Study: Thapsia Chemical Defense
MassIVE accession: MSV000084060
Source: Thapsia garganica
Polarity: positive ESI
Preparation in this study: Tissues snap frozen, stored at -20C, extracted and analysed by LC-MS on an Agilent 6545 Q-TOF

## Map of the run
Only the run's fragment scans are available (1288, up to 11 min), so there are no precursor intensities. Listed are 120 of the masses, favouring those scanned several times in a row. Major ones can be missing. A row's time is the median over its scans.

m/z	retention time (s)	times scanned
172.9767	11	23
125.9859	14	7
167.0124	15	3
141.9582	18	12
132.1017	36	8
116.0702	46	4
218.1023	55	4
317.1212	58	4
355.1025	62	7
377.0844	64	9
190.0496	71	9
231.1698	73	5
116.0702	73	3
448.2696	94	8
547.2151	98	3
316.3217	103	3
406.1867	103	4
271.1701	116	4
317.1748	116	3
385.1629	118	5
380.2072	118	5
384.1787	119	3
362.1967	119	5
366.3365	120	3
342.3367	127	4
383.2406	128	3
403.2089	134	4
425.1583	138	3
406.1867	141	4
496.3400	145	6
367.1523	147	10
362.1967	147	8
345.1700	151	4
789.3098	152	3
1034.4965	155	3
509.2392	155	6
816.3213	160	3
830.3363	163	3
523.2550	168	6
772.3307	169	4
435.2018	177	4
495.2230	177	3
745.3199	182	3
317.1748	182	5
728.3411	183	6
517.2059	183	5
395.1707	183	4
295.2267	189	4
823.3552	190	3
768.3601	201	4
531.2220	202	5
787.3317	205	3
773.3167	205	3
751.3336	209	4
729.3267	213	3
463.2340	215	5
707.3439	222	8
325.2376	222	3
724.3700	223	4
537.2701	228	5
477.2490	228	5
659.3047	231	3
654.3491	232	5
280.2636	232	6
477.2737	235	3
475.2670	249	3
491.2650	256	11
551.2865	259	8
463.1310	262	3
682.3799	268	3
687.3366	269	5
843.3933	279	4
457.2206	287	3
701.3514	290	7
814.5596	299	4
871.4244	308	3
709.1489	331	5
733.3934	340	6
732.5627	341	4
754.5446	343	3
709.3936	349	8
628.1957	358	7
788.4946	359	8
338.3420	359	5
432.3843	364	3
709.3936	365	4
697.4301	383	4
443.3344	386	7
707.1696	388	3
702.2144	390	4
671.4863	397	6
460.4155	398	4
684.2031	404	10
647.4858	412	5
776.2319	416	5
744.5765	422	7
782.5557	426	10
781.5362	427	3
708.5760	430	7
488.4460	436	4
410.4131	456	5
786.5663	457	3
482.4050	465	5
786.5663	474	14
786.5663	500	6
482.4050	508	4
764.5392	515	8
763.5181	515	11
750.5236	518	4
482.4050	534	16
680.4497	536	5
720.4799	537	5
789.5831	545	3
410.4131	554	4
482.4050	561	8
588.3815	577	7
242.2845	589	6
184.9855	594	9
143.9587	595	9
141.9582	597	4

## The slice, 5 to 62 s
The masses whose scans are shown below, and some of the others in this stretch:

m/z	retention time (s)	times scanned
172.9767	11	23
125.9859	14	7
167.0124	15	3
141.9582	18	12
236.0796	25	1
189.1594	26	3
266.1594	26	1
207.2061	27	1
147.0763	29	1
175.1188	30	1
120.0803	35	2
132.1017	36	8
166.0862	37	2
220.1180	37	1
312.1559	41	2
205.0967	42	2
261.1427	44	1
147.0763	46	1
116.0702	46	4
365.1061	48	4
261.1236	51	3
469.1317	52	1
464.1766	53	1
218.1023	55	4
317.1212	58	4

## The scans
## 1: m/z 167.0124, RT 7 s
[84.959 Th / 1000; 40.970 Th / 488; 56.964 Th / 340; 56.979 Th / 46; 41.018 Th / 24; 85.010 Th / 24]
Likely inorganic or metal-containing ion. (p = 0.80)

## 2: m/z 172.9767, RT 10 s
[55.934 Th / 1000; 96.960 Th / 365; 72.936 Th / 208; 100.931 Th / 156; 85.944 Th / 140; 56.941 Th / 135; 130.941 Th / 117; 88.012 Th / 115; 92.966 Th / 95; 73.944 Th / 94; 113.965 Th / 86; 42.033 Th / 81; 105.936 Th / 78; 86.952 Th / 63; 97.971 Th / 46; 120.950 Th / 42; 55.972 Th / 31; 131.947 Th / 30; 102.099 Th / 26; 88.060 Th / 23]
Likely inorganic or metal-containing ion. (p = 0.80)

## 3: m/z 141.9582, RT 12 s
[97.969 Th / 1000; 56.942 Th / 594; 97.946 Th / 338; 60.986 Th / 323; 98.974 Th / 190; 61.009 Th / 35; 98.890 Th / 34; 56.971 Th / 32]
Likely inorganic or metal-containing ion. A better scan would help confirm this. (p = 0.78)

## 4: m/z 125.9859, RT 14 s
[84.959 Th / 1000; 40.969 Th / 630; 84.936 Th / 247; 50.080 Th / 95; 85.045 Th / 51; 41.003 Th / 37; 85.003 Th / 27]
Likely inorganic or metal-containing ion. (p = 0.80)

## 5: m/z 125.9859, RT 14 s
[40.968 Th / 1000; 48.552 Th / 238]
Likely inorganic or metal-containing ion. A better scan would help confirm this. (p = 0.61)

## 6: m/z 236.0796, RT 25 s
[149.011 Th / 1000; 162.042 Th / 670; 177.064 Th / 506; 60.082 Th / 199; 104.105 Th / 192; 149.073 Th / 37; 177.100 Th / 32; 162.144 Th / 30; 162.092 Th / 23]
Ion formula probably C9H15KN3O2+. Another ion of the same compound would help confirm this. (p = 0.57).
Peaks:
  149.011 C5H6KN2O+ (C4H9NO lost)
  162.042 C6H9KN3+ (C3H6O2 lost)

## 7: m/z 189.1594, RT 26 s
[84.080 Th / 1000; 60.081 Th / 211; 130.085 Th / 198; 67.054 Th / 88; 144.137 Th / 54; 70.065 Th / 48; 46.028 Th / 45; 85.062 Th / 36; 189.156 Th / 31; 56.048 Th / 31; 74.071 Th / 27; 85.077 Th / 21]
C9H20N2O2, seen as [M+H]+. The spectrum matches Nepsilon,nepsilon,nepsilon-trimethyllysine, C[N+](C)(C)CCCCC(N)C(=O)[O-] (MSI level 2). Belongs to Organic acids and derivatives / Carboxylic acids and derivatives.
Peaks:
  56.048 C3H6N+
  60.081 C3H10N+ protonated trimethylamine
  67.054 C5H7+
  84.080 C5H10N+
  130.085 C6H12NO2+ (C3H9N lost)
  144.137 C8H18NO+ (CH3NO lost)

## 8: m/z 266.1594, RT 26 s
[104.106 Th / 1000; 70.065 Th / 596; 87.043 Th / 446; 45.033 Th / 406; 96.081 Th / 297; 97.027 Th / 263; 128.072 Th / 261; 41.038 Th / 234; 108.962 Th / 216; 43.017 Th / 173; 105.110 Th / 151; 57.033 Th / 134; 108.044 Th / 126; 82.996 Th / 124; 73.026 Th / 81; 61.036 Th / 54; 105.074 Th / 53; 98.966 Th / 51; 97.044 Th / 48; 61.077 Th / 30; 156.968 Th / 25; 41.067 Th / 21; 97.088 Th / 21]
Ion C11H24NO6+, likely [M]+ of C11H24NO6; structure open. (p = 0.85). Class: Organooxygen compounds. A better scan would help confirm this.
Possible structures for C11H24NO6 [M]+ (probability):
  0.40 C[N+](C)(C)CCOC1OC(CO)C(O)C(O)C1O
  0.04 C[N+](C)(C)CCOC1(CO)OC(CO)C(O)C1O (in silico)
  0.56 not listed
Peaks:
  41.038 C3H5+
  43.017 C2H3O+
  45.033 C2H5O+
  57.033 C3H5O+
  70.065 C4H8N+
  87.043 C4H7O2+
  96.081 C6H10N+
  104.106 C5H14NO+
  108.044 C6H6NO+

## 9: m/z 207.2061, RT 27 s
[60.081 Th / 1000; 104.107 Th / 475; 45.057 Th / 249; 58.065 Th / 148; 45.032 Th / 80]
Ion formula probably C10H27N2O2+. (p = 0.66).
Peaks:
  45.032 C2H5O+
  58.065 C3H8N+
  60.081 C3H10N+
  104.107 C5H14NO+

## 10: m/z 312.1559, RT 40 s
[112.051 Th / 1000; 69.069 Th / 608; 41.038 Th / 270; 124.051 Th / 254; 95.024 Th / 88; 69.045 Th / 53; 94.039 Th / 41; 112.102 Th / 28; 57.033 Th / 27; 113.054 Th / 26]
Ion C14H22N3O5+, likely [M+H]+ of C14H21N3O5; structure open. (p = 0.96). Class: Pyrimidine nucleosides.
Possible structures for C14H21N3O5 [M+H]+ (probability):
  0.14 CC(C)=CCNc1ccn(C2OC(CO)C(O)C2O)c(=O)n1 (in silico)
  0.86 not listed
Peaks:
  41.038 C3H5+
  69.045 C3H5N2+
  69.069 C5H9+
  94.039 C4H4N3+
  95.024 C4H3N2O+
  112.051 C4H6N3O+
  124.051 C5H6N3O+

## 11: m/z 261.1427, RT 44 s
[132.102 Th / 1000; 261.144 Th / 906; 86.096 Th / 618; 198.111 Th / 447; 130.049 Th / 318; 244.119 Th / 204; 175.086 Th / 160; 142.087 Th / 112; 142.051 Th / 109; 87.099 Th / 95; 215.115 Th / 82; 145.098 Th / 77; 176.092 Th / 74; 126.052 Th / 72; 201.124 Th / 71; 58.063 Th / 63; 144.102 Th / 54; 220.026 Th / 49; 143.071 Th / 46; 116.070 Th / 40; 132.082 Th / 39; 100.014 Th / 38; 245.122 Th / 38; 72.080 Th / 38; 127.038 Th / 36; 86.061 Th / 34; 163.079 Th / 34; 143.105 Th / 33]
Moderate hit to gamma-Glutamylleucine, O=C(O)C(N)CCC(O)=NC(CC(C)C)C(=O)O; C11H20N2O5 as [M+H]+. The formula is firmer than the structure. Belongs to Organic acids and derivatives > Carboxylic acids and derivatives.
Peaks:
  86.061 C4H8NO+
  86.096 C5H12N+
  130.049 C5H8NO3+
  132.102 C6H14NO2+
  198.111 C10H16NO3+ (CH5NO2 lost)
  261.144 C11H21N2O5+ precursor

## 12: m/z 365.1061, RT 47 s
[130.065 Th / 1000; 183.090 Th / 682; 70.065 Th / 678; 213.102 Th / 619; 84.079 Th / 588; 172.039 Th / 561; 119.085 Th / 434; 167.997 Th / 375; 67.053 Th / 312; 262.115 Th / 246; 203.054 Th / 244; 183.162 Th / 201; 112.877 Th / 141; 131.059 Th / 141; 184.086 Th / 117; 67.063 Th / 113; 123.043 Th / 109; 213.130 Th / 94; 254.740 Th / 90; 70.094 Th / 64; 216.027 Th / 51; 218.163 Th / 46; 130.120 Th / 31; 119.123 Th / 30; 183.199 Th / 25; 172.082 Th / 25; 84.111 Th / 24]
Losses from the precursor: C6H10O5 to 203.054. Low-mass fragments fit 130.065 C9H8N+, 119.085 C9H11+, 70.065 C4H8N+, 67.053 C5H7+. Possible markers: 130.065 (indole methylene), 70.065 (proline immonium). Formula: undetermined. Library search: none.

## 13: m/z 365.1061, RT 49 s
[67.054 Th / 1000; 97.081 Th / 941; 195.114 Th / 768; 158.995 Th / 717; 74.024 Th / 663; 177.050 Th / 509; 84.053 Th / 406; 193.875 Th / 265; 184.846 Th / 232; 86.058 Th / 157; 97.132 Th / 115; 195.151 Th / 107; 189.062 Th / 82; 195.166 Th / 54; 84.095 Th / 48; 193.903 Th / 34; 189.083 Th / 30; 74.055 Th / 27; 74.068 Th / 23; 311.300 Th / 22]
Ion formula probably C12H22NaO11+. A better scan would help confirm this. Some main peaks are unassigned, so the spectrum may be mixed.

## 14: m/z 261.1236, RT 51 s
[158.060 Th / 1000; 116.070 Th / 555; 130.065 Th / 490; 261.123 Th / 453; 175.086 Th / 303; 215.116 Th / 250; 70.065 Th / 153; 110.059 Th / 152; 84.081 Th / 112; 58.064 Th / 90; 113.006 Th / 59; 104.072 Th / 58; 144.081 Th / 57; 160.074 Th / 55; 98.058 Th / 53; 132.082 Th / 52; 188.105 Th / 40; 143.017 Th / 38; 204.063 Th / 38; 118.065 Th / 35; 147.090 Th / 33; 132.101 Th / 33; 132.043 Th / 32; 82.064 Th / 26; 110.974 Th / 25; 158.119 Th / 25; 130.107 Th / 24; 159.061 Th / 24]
Composition C14H17N2O3+; not identified further. (p = 0.91). Class: Carboxylic acids and derivatives.
Peaks:
  58.064 C3H8N+
  70.065 C4H8N+
  84.081 C5H10N+
  110.059 C6H8NO+
  116.070 C5H10NO2+
  130.065 C9H8N+
  144.081 C10H10N+
  158.060 C10H8NO+
  160.074 C10H10NO+
  175.086 C10H11N2O+ (C4H6O2 lost)
  215.116 C13H15N2O+ (CH2O2 lost)
  261.123 C14H17N2O3+ precursor

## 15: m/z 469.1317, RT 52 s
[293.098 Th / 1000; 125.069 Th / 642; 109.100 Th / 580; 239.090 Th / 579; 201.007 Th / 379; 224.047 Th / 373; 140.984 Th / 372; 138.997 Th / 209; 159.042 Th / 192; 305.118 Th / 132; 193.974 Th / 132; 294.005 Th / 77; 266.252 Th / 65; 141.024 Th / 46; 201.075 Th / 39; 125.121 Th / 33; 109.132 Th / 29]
Ion formula probably C19H26NaO12+. A better scan would help confirm this. (p = 0.83).
Peaks:
  109.100 C8H13+
  224.047 C14H8O3+•
  239.090 C12H15O5+
  293.098 C13H18NaO6+
  305.118 C11H22NaO8+

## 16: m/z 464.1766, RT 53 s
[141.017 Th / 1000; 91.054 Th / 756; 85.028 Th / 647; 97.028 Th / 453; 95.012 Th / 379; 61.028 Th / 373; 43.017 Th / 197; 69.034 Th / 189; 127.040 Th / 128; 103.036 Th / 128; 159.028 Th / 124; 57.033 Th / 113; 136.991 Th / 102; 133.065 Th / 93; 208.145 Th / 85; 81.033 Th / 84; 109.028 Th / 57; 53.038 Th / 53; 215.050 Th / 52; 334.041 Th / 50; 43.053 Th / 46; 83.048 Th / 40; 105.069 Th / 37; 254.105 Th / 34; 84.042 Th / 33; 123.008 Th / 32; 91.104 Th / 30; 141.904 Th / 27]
Ion C19H30NO12+, likely [M+NH4]+ of C19H26O12; structure open. (p = 0.97). Class: Organooxygen compounds.
Peaks:
  43.017 C2H3O+
  53.038 C4H5+
  57.033 C3H5O+
  61.028 C2H5O2+
  69.034 C4H5O+
  81.033 C5H5O+
  85.028 C4H5O2+
  91.054 C7H7+
  95.012 C5H3O2+
  97.028 C5H5O2+
  109.028 C6H5O2+
  133.065 C9H9O+
  141.017 C6H5O4+
  159.028 C6H7O5+
  334.041 C11H12NO11+

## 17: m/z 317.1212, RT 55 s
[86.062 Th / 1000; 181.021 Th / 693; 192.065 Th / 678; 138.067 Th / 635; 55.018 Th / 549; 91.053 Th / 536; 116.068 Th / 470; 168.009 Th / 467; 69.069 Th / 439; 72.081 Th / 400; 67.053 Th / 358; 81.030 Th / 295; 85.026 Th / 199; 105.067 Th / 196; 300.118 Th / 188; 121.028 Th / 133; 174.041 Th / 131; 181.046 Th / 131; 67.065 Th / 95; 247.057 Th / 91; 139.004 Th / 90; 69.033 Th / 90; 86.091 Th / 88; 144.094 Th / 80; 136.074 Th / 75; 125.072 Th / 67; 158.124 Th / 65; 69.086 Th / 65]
Ion formula probably C12H22NaO8+. A better scan would help confirm this.

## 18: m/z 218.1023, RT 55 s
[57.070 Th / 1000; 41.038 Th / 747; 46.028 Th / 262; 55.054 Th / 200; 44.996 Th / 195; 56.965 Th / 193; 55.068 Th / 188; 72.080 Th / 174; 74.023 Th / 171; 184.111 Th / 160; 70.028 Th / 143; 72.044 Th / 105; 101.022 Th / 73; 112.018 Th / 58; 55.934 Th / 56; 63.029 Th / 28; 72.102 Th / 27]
Ion C9H16NO5+, likely [M+H]+ of C9H15NO5; structure open. (p = 0.92). Class: Carboxylic acids and derivatives. A better scan would help confirm this.
Possible structures for C9H15NO5 [M+H]+ (probability):
  0.10 2-(3-methylbutanoylamino)butanedioic acid, CC(C)CC(=O)NC(CC(=O)O)C(=O)O
  0.10 2-(2,2-dimethylpropanoylamino)butanedioic acid, CC(C)(C)C(=O)NC(CC(=O)O)C(=O)O
  0.04 2-(pentanoylamino)butanedioic acid, CCCCC(=O)NC(CC(=O)O)C(=O)O (in silico)
  0.76 not listed
Peaks:
  41.038 C3H5+
  44.996 CHO2+
  46.028 CH4NO+
  55.054 C4H7+
  57.070 C4H9+
  70.028 C3H4NO+
  72.044 C3H6NO+
  72.080 C4H10N+
  74.023 C2H4NO2+
  101.022 C4H5O3+

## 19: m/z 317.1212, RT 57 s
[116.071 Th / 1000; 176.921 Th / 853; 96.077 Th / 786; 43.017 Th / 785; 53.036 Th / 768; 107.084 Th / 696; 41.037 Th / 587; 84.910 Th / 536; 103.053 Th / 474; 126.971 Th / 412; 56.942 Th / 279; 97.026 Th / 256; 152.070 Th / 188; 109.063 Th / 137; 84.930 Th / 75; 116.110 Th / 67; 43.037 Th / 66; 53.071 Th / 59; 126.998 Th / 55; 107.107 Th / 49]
Ion formula probably C12H22NaO8+. A better scan would help confirm this. Some main peaks are unassigned, so the spectrum may be mixed.

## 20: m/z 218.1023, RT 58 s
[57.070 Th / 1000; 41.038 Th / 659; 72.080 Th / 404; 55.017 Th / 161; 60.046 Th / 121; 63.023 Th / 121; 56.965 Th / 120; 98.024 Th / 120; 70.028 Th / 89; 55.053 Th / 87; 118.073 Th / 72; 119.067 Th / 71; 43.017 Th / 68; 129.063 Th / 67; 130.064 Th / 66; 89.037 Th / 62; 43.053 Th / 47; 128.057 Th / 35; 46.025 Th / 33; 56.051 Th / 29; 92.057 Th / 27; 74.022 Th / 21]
Ion C9H16NO5+, likely [M+H]+ of C9H15NO5; structure open. (p = 0.92). Class: Carboxylic acids and derivatives. A better scan would help confirm this.
Possible structures for C9H15NO5 [M+H]+ (probability):
  0.10 2-(3-methylbutanoylamino)butanedioic acid, CC(C)CC(=O)NC(CC(=O)O)C(=O)O
  0.10 2-(2,2-dimethylpropanoylamino)butanedioic acid, CC(C)(C)C(=O)NC(CC(=O)O)C(=O)O
  0.04 2-(pentanoylamino)butanedioic acid, CCCCC(=O)NC(CC(=O)O)C(=O)O (in silico)
  0.76 not listed
Peaks:
  41.038 C3H5+
  43.017 C2H3O+
  43.053 C3H7+
  55.017 C3H3O+
  57.070 C4H9+
  63.023 C5H3+
  70.028 C3H4NO+
  72.080 C4H10N+
  89.037 C7H5+
  98.024 C4H4NO2+

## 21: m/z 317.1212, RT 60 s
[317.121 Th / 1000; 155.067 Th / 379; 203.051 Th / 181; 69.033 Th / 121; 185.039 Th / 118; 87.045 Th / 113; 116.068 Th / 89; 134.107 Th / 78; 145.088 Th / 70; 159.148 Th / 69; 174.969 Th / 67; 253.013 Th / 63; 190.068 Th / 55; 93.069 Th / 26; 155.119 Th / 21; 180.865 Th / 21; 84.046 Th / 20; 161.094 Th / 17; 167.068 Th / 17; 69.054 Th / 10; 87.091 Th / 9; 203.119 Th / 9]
Ion C12H22NaO8+, likely [M+Na]+ of C12H22O8; structure open. A better scan would help confirm this. (p = 0.74).
Peaks:
  69.033 C4H5O+
  93.069 C7H9+
  155.067 C6H12NaO3+
  161.094 C9H14NaO+
  167.068 C7H12NaO3+
  203.051 C6H12NaO6+
  317.121 C12H22NaO8+ precursor

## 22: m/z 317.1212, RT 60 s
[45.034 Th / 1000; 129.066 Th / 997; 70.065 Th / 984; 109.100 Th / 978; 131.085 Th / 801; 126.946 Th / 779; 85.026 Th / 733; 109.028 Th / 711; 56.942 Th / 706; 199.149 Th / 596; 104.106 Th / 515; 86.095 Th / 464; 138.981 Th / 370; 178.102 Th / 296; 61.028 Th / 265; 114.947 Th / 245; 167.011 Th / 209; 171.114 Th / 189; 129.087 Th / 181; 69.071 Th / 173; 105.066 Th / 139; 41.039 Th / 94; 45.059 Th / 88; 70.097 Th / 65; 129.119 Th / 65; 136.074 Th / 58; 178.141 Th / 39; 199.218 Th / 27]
Low-mass fragments fit 131.085 C10H11+, 109.100 C8H13+, 109.028 C6H5O2+, 104.106 C5H14NO+, 86.095 C5H12N+, 70.065 C4H8N+, 69.071 C5H9+, 61.028 C2H5O2+, 45.034 C2H5O+, 41.039 C3H5+. Possible markers: 104.106 (choline), 86.095 (leucine or isoleucine immonium), 70.065 (proline immonium). Formula: undetermined. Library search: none.

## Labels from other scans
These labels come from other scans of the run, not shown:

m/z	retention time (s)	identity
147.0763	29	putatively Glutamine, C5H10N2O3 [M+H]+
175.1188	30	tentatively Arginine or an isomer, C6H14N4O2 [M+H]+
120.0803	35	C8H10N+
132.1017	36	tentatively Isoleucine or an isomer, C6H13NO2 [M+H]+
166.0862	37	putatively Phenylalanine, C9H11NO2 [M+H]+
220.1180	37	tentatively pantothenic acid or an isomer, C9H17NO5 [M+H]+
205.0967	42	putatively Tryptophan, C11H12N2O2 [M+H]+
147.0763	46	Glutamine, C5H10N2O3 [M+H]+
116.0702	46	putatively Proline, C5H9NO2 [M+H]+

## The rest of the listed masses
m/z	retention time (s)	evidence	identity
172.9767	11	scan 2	probably an inorganic or metal-containing ion
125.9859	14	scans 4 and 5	probably an inorganic or metal-containing ion
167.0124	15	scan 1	probably an inorganic or metal-containing ion
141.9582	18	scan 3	probably an inorganic or metal-containing ion
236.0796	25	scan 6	tentatively C9H15KN3O2+
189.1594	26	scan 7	putatively Nepsilon,nepsilon,nepsilon-trimethyllysine, C9H20N2O2 [M+H]+
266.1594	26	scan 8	probably C11H24NO6 [M]+
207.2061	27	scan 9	tentatively C10H27N2O2+
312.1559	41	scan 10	probably C14H21N3O5 [M+H]+
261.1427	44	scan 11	tentatively gamma-Glutamylleucine or an isomer, C11H20N2O5 [M+H]+
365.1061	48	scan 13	tentatively C12H22NaO11+ (the spectrum may be mixed)
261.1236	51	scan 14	C14H17N2O3+
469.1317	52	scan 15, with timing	probably [M+Na]+ of the molecule that gives 464.1766 (C19H26O12)
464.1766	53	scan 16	probably C19H26O12 [M+NH4]+
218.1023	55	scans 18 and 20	probably C9H15NO5 [M+H]+
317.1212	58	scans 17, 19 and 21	probably C12H22O8 [M+Na]+

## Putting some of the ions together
- At 53 s, 2 masses probably come from one molecule, C19H26O12: 464.1766 [M+NH4]+ and 469.1317 [M+Na]+.